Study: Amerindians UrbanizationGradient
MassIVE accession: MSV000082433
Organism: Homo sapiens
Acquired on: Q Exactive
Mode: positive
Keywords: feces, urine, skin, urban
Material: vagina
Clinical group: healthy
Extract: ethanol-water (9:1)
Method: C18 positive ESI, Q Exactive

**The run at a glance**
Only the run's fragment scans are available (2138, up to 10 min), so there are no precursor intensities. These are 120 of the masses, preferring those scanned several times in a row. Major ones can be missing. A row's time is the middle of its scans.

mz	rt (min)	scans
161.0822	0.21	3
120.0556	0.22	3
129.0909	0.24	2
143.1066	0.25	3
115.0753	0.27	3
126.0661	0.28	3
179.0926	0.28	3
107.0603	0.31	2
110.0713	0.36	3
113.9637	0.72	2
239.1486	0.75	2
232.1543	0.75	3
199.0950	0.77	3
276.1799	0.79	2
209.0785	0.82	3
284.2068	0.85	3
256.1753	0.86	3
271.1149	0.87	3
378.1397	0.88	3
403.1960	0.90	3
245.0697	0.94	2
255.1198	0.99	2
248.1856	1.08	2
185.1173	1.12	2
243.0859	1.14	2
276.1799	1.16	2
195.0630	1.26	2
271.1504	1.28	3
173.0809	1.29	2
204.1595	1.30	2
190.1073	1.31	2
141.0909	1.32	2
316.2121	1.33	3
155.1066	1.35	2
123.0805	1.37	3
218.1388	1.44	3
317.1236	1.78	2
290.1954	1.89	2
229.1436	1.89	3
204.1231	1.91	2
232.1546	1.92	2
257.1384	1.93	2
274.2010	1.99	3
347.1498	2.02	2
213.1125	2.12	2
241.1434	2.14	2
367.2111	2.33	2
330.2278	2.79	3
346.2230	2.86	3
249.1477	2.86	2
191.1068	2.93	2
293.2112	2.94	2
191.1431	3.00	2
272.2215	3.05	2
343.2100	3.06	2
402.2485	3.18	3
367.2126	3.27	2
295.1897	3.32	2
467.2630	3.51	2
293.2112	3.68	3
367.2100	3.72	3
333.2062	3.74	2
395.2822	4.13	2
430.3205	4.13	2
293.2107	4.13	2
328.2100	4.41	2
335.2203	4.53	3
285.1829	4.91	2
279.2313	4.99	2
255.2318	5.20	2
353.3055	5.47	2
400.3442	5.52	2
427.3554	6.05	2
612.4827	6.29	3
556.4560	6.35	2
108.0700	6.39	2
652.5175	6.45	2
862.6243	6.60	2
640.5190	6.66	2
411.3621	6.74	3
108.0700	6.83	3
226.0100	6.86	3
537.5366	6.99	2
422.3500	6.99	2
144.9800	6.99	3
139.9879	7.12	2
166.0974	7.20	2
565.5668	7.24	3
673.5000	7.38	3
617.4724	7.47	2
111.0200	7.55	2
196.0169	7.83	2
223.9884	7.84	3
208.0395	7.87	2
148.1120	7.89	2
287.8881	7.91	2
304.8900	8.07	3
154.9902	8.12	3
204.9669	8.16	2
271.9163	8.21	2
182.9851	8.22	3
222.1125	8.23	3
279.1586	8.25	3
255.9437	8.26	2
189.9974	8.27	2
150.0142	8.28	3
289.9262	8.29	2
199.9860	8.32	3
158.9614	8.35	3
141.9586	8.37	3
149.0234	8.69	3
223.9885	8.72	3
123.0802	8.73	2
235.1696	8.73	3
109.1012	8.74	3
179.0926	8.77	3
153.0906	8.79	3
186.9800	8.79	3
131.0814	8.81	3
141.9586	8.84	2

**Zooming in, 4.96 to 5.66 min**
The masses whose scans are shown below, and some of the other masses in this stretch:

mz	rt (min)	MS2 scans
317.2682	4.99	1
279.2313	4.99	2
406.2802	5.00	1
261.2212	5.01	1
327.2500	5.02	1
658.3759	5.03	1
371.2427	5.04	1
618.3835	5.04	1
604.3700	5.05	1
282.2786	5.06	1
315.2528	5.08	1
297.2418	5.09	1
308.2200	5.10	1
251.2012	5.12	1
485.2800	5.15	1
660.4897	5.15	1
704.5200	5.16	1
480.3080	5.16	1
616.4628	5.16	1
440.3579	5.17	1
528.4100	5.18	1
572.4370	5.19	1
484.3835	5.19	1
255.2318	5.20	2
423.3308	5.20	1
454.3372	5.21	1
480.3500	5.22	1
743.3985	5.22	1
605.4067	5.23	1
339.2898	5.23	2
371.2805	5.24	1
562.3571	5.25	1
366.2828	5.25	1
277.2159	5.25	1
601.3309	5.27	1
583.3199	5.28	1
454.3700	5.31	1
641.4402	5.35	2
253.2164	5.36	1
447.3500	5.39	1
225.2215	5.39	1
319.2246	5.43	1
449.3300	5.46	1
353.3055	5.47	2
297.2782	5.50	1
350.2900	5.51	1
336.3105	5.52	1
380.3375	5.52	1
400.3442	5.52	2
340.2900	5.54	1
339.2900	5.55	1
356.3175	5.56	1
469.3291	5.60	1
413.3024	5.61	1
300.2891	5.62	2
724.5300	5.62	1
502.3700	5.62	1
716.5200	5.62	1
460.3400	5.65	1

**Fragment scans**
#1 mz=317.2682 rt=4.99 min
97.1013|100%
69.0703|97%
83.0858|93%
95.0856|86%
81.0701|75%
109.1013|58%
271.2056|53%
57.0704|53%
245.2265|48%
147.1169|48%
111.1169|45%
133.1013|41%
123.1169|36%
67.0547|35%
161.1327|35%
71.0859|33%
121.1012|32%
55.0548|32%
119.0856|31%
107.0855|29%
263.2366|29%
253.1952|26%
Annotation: [M+H]+ of C18H36O4; probably 9,10-Dihydroxystearic acid, CCCCCCCCC(O)C(O)CCCCCCCC(=O)O or a near isomer. (p = 0.83). Likely class: Fatty Acyls.
Assigned peaks:
  263.2366 C18H31O+ (loss of 3 H2O)
  245.2265 C18H29+
  161.1327 C12H17+
  147.1169 C11H15+
  123.1169 C9H15+
  119.0856 C9H11+
  111.1169 C8H15+
  109.1013 C8H13+
  107.0855 C8H11+
  97.1013 C7H13+
  95.0856 C7H11+
  83.0858 C6H11+
  81.0701 C6H9+
  71.0859 C5H11+
  69.0703 C5H9+
  67.0547 C5H7+
  57.0704 C4H9+
  55.0548 C4H7+

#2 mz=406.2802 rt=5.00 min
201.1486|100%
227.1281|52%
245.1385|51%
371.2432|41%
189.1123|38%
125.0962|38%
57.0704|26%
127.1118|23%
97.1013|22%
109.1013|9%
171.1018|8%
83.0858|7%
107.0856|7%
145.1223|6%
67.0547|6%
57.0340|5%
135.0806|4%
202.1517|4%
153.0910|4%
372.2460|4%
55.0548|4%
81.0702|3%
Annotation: Best ion formula, uncertain: C20H40NO7+.
Assigned peaks:
  371.2432 C20H35O6+ (loss of H2O + NH3)
  245.1385 C12H21O5+
  201.1486 C11H21O3+
  189.1123 C9H17O4+
  171.1018 C9H15O3+
  145.1223 C8H17O2+
  135.0806 C9H11O+
  127.1118 C8H15O+
  109.1013 C8H13+
  107.0856 C8H11+
  97.1013 C7H13+
  83.0858 C6H11+
  67.0547 C5H7+
  57.0704 C4H9+
  57.0340 C3H5O+

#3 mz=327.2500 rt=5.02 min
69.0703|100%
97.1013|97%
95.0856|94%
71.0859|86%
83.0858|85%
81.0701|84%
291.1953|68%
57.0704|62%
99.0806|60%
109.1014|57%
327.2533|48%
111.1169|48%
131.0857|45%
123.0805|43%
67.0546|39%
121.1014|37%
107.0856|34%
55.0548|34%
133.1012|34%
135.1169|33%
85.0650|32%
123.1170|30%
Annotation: Ion C19H35O4+, likely [M+H]+ of C19H34O4; structure open. (p = 0.76).
Assigned peaks:
  327.2533 C19H35O4+ (precursor)
  135.1169 C10H15+
  131.0857 C10H11+
  123.1170 C9H15+
  111.1169 C8H15+
  109.1014 C8H13+
  107.0856 C8H11+
  99.0806 C6H11O+
  97.1013 C7H13+
  95.0856 C7H11+
  85.0650 C5H9O+
  83.0858 C6H11+
  81.0701 C6H9+
  71.0859 C5H11+
  69.0703 C5H9+
  67.0546 C5H7+
  57.0704 C4H9+
  55.0548 C4H7+

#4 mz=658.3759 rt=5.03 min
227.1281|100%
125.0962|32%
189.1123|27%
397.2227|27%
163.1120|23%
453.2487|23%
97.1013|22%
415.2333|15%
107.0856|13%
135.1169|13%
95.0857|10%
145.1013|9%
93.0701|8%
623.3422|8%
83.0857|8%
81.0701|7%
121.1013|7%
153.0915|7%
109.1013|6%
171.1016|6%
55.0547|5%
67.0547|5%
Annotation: Tentative formulas, best first: C33H56NO12+, score 0.08. By mass alone: 145.1013 C11H13+, 135.1169 C10H15+, 109.1013 C8H13+, 107.0856 C8H11+, 97.1013 C7H13+, 95.0857 C7H11+, 93.0701 C7H9+, 83.0857 C6H11+, 81.0701 C6H9+, 67.0547 C5H7+, 55.0547 C4H7+.

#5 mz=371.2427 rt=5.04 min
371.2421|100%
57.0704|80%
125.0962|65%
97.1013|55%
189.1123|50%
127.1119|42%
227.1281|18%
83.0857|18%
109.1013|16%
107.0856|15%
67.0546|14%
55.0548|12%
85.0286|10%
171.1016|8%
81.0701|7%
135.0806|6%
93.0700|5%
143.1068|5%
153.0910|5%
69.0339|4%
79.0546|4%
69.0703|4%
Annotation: Best ion formula, uncertain: C20H35O6+. (p = 0.88).
Assigned peaks:
  371.2421 C20H35O6+ (precursor)
  227.1281 C12H19O4+
  189.1123 C9H17O4+
  171.1016 C9H15O3+
  153.0910 C9H13O2+
  143.1068 C8H15O2+
  135.0806 C9H11O+
  127.1119 C8H15O+
  109.1013 C8H13+
  107.0856 C8H11+
  97.1013 C7H13+
  93.0700 C7H9+
  85.0286 C4H5O2+
  83.0857 C6H11+
  81.0701 C6H9+
  79.0546 C6H7+
  69.0703 C5H9+
  69.0339 C4H5O+
  67.0546 C5H7+
  57.0704 C4H9+
  55.0548 C4H7+

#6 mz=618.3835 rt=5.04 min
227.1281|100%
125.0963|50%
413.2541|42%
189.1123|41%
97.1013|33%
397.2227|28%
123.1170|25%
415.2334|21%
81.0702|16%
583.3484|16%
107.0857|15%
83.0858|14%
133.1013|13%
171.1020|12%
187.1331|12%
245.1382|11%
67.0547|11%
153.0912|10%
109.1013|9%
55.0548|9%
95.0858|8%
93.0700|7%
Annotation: Best ion formula, uncertain: C31H56NO11+.
Assigned peaks:
  583.3484 C31H51O10+ (loss of H2O + NH3)
  415.2334 C21H35O8+
  413.2541 C22H37O7+
  397.2227 C21H33O7+
  245.1382 C12H21O5+
  227.1281 C12H19O4+
  189.1123 C9H17O4+
  187.1331 C10H19O3+
  171.1020 C9H15O3+
  153.0912 C9H13O2+
  123.1170 C9H15+
  109.1013 C8H13+
  107.0857 C8H11+
  97.1013 C7H13+
  95.0858 C7H11+
  93.0700 C7H9+
  83.0858 C6H11+
  81.0702 C6H9+
  67.0547 C5H7+
  55.0548 C4H7+

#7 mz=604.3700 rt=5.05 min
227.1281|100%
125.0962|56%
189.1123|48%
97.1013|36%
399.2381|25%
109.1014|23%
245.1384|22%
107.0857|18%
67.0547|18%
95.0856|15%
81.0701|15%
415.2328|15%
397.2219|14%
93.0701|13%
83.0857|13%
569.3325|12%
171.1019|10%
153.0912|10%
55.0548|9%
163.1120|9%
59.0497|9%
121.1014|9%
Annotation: Best ion formula, uncertain: C30H54NO11+.
Assigned peaks:
  569.3325 C30H49O10+ (loss of H2O + NH3)
  415.2328 C21H35O8+
  399.2381 C21H35O7+
  397.2219 C21H33O7+
  245.1384 C12H21O5+
  227.1281 C12H19O4+
  189.1123 C9H17O4+
  171.1019 C9H15O3+
  163.1120 C11H15O+
  153.0912 C9H13O2+
  109.1014 C8H13+
  107.0857 C8H11+
  97.1013 C7H13+
  95.0856 C7H11+
  93.0701 C7H9+
  83.0857 C6H11+
  81.0701 C6H9+
  67.0547 C5H7+
  59.0497 C3H7O+
  55.0548 C4H7+

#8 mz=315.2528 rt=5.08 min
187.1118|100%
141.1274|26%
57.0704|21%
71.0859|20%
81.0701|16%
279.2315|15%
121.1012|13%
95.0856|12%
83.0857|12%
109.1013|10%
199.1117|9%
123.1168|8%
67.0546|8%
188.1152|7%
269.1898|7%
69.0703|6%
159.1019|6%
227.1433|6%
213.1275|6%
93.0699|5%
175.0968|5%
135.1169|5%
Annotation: Ion C18H35O4+, likely [M+H]+ of C18H34O4; structure open. (p = 0.97).
Assigned peaks:
  279.2315 C18H31O2+ (loss of 2 H2O)
  175.0968 C8H15O4+
  159.1019 C8H15O3+
  141.1274 C9H17O+
  135.1169 C10H15+
  123.1168 C9H15+
  109.1013 C8H13+
  95.0856 C7H11+
  93.0699 C7H9+
  83.0857 C6H11+
  81.0701 C6H9+
  71.0859 C5H11+
  69.0703 C5H9+
  67.0546 C5H7+
  57.0704 C4H9+

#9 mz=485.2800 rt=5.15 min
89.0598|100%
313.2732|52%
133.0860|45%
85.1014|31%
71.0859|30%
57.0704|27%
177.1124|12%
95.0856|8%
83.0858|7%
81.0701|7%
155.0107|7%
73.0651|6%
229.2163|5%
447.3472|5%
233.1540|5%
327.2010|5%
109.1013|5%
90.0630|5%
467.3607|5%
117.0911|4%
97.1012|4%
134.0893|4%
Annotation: By mass alone: 95.0856 C7H11+, 89.0598 C4H9O2+, 85.1014 C6H13+, 83.0858 C6H11+, 81.0701 C6H9+, 71.0859 C5H11+, 57.0704 C4H9+. Often a marker: 89.0598 (polyethylene glycol unit); isomers are possible.

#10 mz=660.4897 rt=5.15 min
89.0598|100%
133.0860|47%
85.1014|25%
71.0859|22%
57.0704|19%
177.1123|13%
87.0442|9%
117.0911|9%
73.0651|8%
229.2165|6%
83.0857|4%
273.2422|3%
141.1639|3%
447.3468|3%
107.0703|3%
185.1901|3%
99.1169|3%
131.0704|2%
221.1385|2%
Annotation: [M+NH4]+ of C32H66O12; a weak lead is CCCCCCCCCCOCCOCCOCCOCCOCCOCCOCCOCCOCCOCCOCCO or something close to it. (p = 0.61). Likely class: Organooxygen compounds.
Assigned peaks:
  229.2165 C14H29O2+
  177.1123 C8H17O4+
  117.0911 C6H13O2+
  89.0598 C4H9O2+
  87.0442 C4H7O2+
  85.1014 C6H13+
  73.0651 C4H9O+
  71.0859 C5H11+
  57.0704 C4H9+

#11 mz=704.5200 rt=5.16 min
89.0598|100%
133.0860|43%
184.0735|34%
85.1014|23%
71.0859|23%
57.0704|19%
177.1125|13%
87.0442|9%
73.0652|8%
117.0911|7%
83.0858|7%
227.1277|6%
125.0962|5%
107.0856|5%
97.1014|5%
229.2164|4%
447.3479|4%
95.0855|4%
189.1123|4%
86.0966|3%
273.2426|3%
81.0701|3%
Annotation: Tentative formulas, best first: C38H75NO8P+, score 0.46. By mass alone: 89.0598 C4H9O2+, 87.0442 C4H7O2+, 85.1014 C6H13+, 83.0858 C6H11+, 73.0652 C4H9O+, 71.0859 C5H11+, 57.0704 C4H9+. Often a marker: 89.0598 (polyethylene glycol unit); isomers are possible.

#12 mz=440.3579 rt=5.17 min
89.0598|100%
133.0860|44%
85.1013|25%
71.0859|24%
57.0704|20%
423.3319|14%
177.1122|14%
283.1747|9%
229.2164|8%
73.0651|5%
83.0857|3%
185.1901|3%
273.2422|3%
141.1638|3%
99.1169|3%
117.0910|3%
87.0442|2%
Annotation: [M+NH4]+ of C22H46O7; a weak lead is CCCCCCCCCCOCCOCCOCCOCCOCCOCCO or something close to it. (p = 0.64). Likely class: Organooxygen compounds.
Assigned peaks:
  423.3319 C22H47O7+ (loss of NH3)
  283.1747 C12H27O7+
  229.2164 C14H29O2+
  177.1122 C8H17O4+
  89.0598 C4H9O2+
  85.1013 C6H13+
  73.0651 C4H9O+
  71.0859 C5H11+
  57.0704 C4H9+

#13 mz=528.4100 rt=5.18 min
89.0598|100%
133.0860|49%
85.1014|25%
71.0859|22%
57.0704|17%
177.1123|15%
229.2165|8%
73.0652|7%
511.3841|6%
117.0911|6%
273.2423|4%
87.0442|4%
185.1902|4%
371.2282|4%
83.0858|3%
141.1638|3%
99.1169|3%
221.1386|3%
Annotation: [M+NH4]+ of C26H54O9; probably CCCCCCCCCCOCCOCCOCCOCCOCCOCCOCCOCCO or a near isomer. (p = 0.71). Likely class: Organooxygen compounds.
Assigned peaks:
  511.3841 C26H55O9+ (loss of NH3)
  273.2423 C16H33O3+
  229.2165 C14H29O2+
  177.1123 C8H17O4+
  117.0911 C6H13O2+
  89.0598 C4H9O2+
  87.0442 C4H7O2+
  85.1014 C6H13+
  73.0652 C4H9O+
  71.0859 C5H11+
  57.0704 C4H9+

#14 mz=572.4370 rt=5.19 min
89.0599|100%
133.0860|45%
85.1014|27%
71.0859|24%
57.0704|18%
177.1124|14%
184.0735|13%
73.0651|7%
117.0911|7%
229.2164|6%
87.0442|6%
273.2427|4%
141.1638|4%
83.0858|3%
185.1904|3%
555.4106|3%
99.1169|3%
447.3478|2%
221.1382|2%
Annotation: [M+NH4]+ of C28H58O10; a weak lead is CCCCCCCCCCOCCOCCOCCOCCOCCOCCOCCOCCOCCO or something close to it. (p = 0.54). Likely class: Organooxygen compounds.
Assigned peaks:
  229.2164 C14H29O2+
  177.1124 C8H17O4+
  117.0911 C6H13O2+
  89.0599 C4H9O2+
  87.0442 C4H7O2+
  85.1014 C6H13+
  73.0651 C4H9O+
  71.0859 C5H11+
  57.0704 C4H9+

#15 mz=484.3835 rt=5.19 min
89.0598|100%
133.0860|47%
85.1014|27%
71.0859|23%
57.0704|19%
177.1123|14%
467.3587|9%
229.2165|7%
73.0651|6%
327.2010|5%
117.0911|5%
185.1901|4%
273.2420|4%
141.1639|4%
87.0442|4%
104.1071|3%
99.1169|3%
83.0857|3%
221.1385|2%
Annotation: [M+NH4]+ of C24H50O8; a weak lead is CCCCCCCCCCOCCOCCOCCOCCOCCOCCOCCO or something close to it. (p = 0.68). Likely class: Organooxygen compounds.
Assigned peaks:
  467.3587 C24H51O8+ (loss of NH3)
  327.2010 C14H31O8+
  229.2165 C14H29O2+
  177.1123 C8H17O4+
  117.0911 C6H13O2+
  89.0598 C4H9O2+
  85.1014 C6H13+
  73.0651 C4H9O+
  71.0859 C5H11+
  57.0704 C4H9+

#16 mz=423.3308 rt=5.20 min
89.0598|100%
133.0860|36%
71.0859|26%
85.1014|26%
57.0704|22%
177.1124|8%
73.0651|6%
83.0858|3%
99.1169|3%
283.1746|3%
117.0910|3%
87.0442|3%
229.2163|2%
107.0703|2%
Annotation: Appears at about the same time as scan 12, and together they fit one molecule, C22H46O7, as [M+NH4]+ there and [M+H]+ here. [M+H]+ of C22H46O7; a weak lead is CCCCCCCCCCOCCOCCOCCOCCOCCOCCO or something close to it. (p = 0.60). Likely class: Organooxygen compounds.
Assigned peaks:
  177.1124 C8H17O4+
  89.0598 C4H9O2+
  85.1014 C6H13+
  73.0651 C4H9O+
  71.0859 C5H11+
  57.0704 C4H9+

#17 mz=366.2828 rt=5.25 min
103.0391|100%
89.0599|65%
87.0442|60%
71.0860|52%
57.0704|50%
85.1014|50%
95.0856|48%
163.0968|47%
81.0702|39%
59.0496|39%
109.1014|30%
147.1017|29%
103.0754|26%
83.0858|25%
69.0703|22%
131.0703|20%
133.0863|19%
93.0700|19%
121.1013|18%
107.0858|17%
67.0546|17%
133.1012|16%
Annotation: Ion C18H40NO6+, likely [M+NH4]+ of C18H36O6; structure open. A better scan would help confirm this. (p = 0.83).
Assigned peaks:
  163.0968 C7H15O4+
  147.1017 C7H15O3+
  131.0703 C6H11O3+
  109.1014 C8H13+
  107.0858 C8H11+
  103.0754 C5H11O2+
  103.0391 C4H7O3+
  95.0856 C7H11+
  93.0700 C7H9+
  89.0599 C4H9O2+
  87.0442 C4H7O2+
  85.1014 C6H13+
  83.0858 C6H11+
  81.0702 C6H9+
  71.0860 C5H11+
  69.0703 C5H9+
  67.0546 C5H7+
  59.0496 C3H7O+
  57.0704 C4H9+
Chance of each structure for C18H36O6 [M+NH4]+:
  2-[2-[2-(2-decoxyethoxy)ethoxy]ethoxy]acetic acid, CCCCCCCCCCOCCOCCOCCOCC(=O)O, p=31%
  not listed, p=69%

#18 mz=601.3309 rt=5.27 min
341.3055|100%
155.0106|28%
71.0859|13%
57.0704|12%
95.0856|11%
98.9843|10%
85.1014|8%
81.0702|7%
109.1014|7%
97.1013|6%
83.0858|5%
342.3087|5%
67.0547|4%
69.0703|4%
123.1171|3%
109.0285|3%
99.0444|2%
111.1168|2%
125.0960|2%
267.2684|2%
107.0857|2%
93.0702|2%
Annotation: A weak lead: LPI 18:0, C27H53O12P, [M+H]+. (p = 0.65).
Assigned peaks:
  341.3055 C21H41O3+
  155.0106 C3H8O5P+
  109.1014 C8H13+
  98.9843 H4O4P+
  97.1013 C7H13+
  95.0856 C7H11+
  85.1014 C6H13+
  83.0858 C6H11+
  81.0702 C6H9+
  71.0859 C5H11+
  67.0547 C5H7+
  57.0704 C4H9+

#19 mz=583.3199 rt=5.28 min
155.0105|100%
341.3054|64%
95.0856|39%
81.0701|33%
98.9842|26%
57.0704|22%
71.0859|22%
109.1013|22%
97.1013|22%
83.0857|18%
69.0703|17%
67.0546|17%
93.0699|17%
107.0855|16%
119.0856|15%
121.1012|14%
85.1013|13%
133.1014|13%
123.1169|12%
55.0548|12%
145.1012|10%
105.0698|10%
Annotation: Comes out with scan 18, and together they fit one molecule, C27H53O12P, as [M+H]+ there and [M+H-H2O]+ here. A weak lead: LPI 18:0, C27H53O12P, [M+H-H2O]+. (p = 0.67).
Assigned peaks:
  341.3054 C21H41O3+
  155.0105 C3H8O5P+
  145.1012 C11H13+
  123.1169 C9H15+
  119.0856 C9H11+
  109.1013 C8H13+
  107.0855 C8H11+
  105.0698 C8H9+
  98.9842 H4O4P+
  97.1013 C7H13+
  95.0856 C7H11+
  93.0699 C7H9+
  85.1013 C6H13+
  83.0857 C6H11+
  81.0701 C6H9+
  71.0859 C5H11+
  69.0703 C5H9+
  67.0546 C5H7+
  57.0704 C4H9+
  55.0548 C4H7+

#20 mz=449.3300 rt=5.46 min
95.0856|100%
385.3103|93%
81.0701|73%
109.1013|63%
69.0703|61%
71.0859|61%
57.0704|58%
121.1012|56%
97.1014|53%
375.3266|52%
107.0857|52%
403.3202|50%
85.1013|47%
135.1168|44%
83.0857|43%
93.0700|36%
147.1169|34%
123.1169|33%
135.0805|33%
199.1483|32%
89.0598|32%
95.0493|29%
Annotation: By mass alone: 147.1169 C11H15+, 135.1168 C10H15+, 123.1169 C9H15+, 109.1013 C8H13+, 107.0857 C8H11+, 97.1014 C7H13+, 95.0856 C7H11+, 93.0700 C7H9+, 89.0598 C4H9O2+, 85.1013 C6H13+, 83.0857 C6H11+, 81.0701 C6H9+, 71.0859 C5H11+, 69.0703 C5H9+, 57.0704 C4H9+. Often a marker: 89.0598 (polyethylene glycol unit); isomers are possible.

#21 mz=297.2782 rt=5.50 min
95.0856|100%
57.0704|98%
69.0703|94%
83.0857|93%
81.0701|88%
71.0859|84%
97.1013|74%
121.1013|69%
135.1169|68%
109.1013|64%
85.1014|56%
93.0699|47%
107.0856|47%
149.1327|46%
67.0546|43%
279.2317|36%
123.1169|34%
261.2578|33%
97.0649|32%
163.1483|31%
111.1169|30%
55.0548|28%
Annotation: A weak lead: FA 18:1 methyl ester, C19H36O2, [M+H]+. (p = 0.63).
Assigned peaks:
  261.2578 C19H33+ (loss of 2 H2O)
  163.1483 C12H19+
  149.1327 C11H17+
  135.1169 C10H15+
  123.1169 C9H15+
  111.1169 C8H15+
  109.1013 C8H13+
  107.0856 C8H11+
  97.1013 C7H13+
  97.0649 C6H9O+
  95.0856 C7H11+
  93.0699 C7H9+
  85.1014 C6H13+
  83.0857 C6H11+
  81.0701 C6H9+
  71.0859 C5H11+
  69.0703 C5H9+
  67.0546 C5H7+
  57.0704 C4H9+
  55.0548 C4H7+

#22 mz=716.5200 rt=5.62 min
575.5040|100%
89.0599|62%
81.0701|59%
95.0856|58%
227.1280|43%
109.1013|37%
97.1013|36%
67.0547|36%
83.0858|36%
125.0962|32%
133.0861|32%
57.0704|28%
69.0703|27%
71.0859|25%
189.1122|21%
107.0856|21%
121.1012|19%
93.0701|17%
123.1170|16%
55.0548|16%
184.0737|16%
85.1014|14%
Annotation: The ion is C39H75NO8P+. (p = 0.94). Likely class: Glycerophospholipids. A better scan would help confirm this.
Assigned peaks:
  575.5040 C37H67O4+
  227.1280 C12H19O4+
  189.1122 C9H17O4+
  184.0737 C5H15NO4P+
  123.1170 C9H15+
  109.1013 C8H13+
  107.0856 C8H11+
  97.1013 C7H13+
  95.0856 C7H11+
  93.0701 C7H9+
  85.1014 C6H13+
  83.0858 C6H11+
  81.0701 C6H9+
  71.0859 C5H11+
  69.0703 C5H9+
  67.0547 C5H7+
  57.0704 C4H9+
  55.0548 C4H7+

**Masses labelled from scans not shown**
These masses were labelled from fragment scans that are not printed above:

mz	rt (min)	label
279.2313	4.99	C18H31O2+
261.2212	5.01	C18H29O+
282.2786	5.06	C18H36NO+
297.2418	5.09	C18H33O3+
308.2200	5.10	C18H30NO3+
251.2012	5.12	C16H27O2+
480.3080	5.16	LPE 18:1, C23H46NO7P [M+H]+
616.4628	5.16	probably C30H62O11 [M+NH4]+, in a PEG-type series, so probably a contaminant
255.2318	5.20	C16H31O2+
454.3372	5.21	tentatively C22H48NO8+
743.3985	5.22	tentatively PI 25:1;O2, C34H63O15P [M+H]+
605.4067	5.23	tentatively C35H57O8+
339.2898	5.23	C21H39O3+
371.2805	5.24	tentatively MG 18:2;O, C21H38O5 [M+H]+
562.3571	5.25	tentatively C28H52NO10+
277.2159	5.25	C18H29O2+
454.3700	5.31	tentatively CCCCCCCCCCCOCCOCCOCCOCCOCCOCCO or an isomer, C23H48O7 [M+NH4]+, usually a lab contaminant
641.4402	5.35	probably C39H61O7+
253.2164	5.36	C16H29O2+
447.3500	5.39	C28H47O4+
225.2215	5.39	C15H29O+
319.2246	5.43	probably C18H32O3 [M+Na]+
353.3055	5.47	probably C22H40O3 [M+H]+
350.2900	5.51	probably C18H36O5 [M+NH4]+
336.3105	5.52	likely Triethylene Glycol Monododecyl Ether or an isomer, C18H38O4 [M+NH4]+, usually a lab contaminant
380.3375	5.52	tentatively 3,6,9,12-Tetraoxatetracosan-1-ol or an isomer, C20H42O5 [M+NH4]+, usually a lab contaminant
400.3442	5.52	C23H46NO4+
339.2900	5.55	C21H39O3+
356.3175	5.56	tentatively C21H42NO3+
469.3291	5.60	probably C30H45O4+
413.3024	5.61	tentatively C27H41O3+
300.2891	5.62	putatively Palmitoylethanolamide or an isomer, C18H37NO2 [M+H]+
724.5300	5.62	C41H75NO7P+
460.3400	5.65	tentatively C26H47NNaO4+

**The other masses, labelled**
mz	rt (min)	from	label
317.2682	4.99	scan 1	likely 9,10-Dihydroxystearic acid or an isomer, C18H36O4 [M+H]+
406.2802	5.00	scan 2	tentatively C20H40NO7+
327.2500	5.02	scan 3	probably C19H34O4 [M+H]+
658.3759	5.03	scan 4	no label
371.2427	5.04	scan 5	tentatively C20H35O6+
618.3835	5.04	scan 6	tentatively C31H56NO11+
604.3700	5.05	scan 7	tentatively C30H54NO11+
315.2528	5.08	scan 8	probably C18H34O4 [M+H]+
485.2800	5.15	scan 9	no label
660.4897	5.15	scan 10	tentatively CCCCCCCCCCOCCOCCOCCOCCOCCOCCOCCOCCOCCOCCOCCO or an isomer, C32H66O12 [M+NH4]+, usually a lab contaminant
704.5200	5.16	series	likely an ethoxylated polymer, in a series with steps of C2H4O
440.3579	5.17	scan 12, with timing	probably [M+NH4]+ of the molecule that gives 423.3308 (tentatively CCCCCCCCCCOCCOCCOCCOCCOCCOCCO or an isomer), usually a lab contaminant
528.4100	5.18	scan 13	likely CCCCCCCCCCOCCOCCOCCOCCOCCOCCOCCOCCO or an isomer, C26H54O9 [M+NH4]+, usually a lab contaminant
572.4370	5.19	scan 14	tentatively CCCCCCCCCCOCCOCCOCCOCCOCCOCCOCCOCCOCCO or an isomer, C28H58O10 [M+NH4]+, usually a lab contaminant
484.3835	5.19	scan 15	tentatively CCCCCCCCCCOCCOCCOCCOCCOCCOCCOCCO or an isomer, C24H50O8 [M+NH4]+, usually a lab contaminant
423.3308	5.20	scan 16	tentatively CCCCCCCCCCOCCOCCOCCOCCOCCOCCO or an isomer, C22H46O7 [M+H]+, usually a lab contaminant
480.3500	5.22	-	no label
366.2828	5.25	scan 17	probably C18H36O6 [M+NH4]+
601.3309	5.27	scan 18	tentatively LPI 18:0, C27H53O12P [M+H]+
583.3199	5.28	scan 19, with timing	probably [M+H-H2O]+ of the molecule that gives 601.3309 (tentatively LPI 18:0)
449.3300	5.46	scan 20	no label
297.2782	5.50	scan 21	tentatively FA 18:1 methyl ester, C19H36O2 [M+H]+
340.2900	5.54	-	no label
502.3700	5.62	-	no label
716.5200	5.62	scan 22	probably C39H75NO8P+

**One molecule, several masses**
- At 5.20 min, 2 masses probably come from one molecule, tentatively CCCCCCCCCCOCCOCCOCCOCCOCCOCCO or an isomer (C22H46O7), usually a lab contaminant: 423.3308 [M+H]+ and 440.3579 [M+NH4]+.
- At 5.27 min, 2 masses probably come from one molecule, tentatively LPI 18:0 (C27H53O12P): 601.3309 [M+H]+ and 583.3199 [M+H-H2O]+.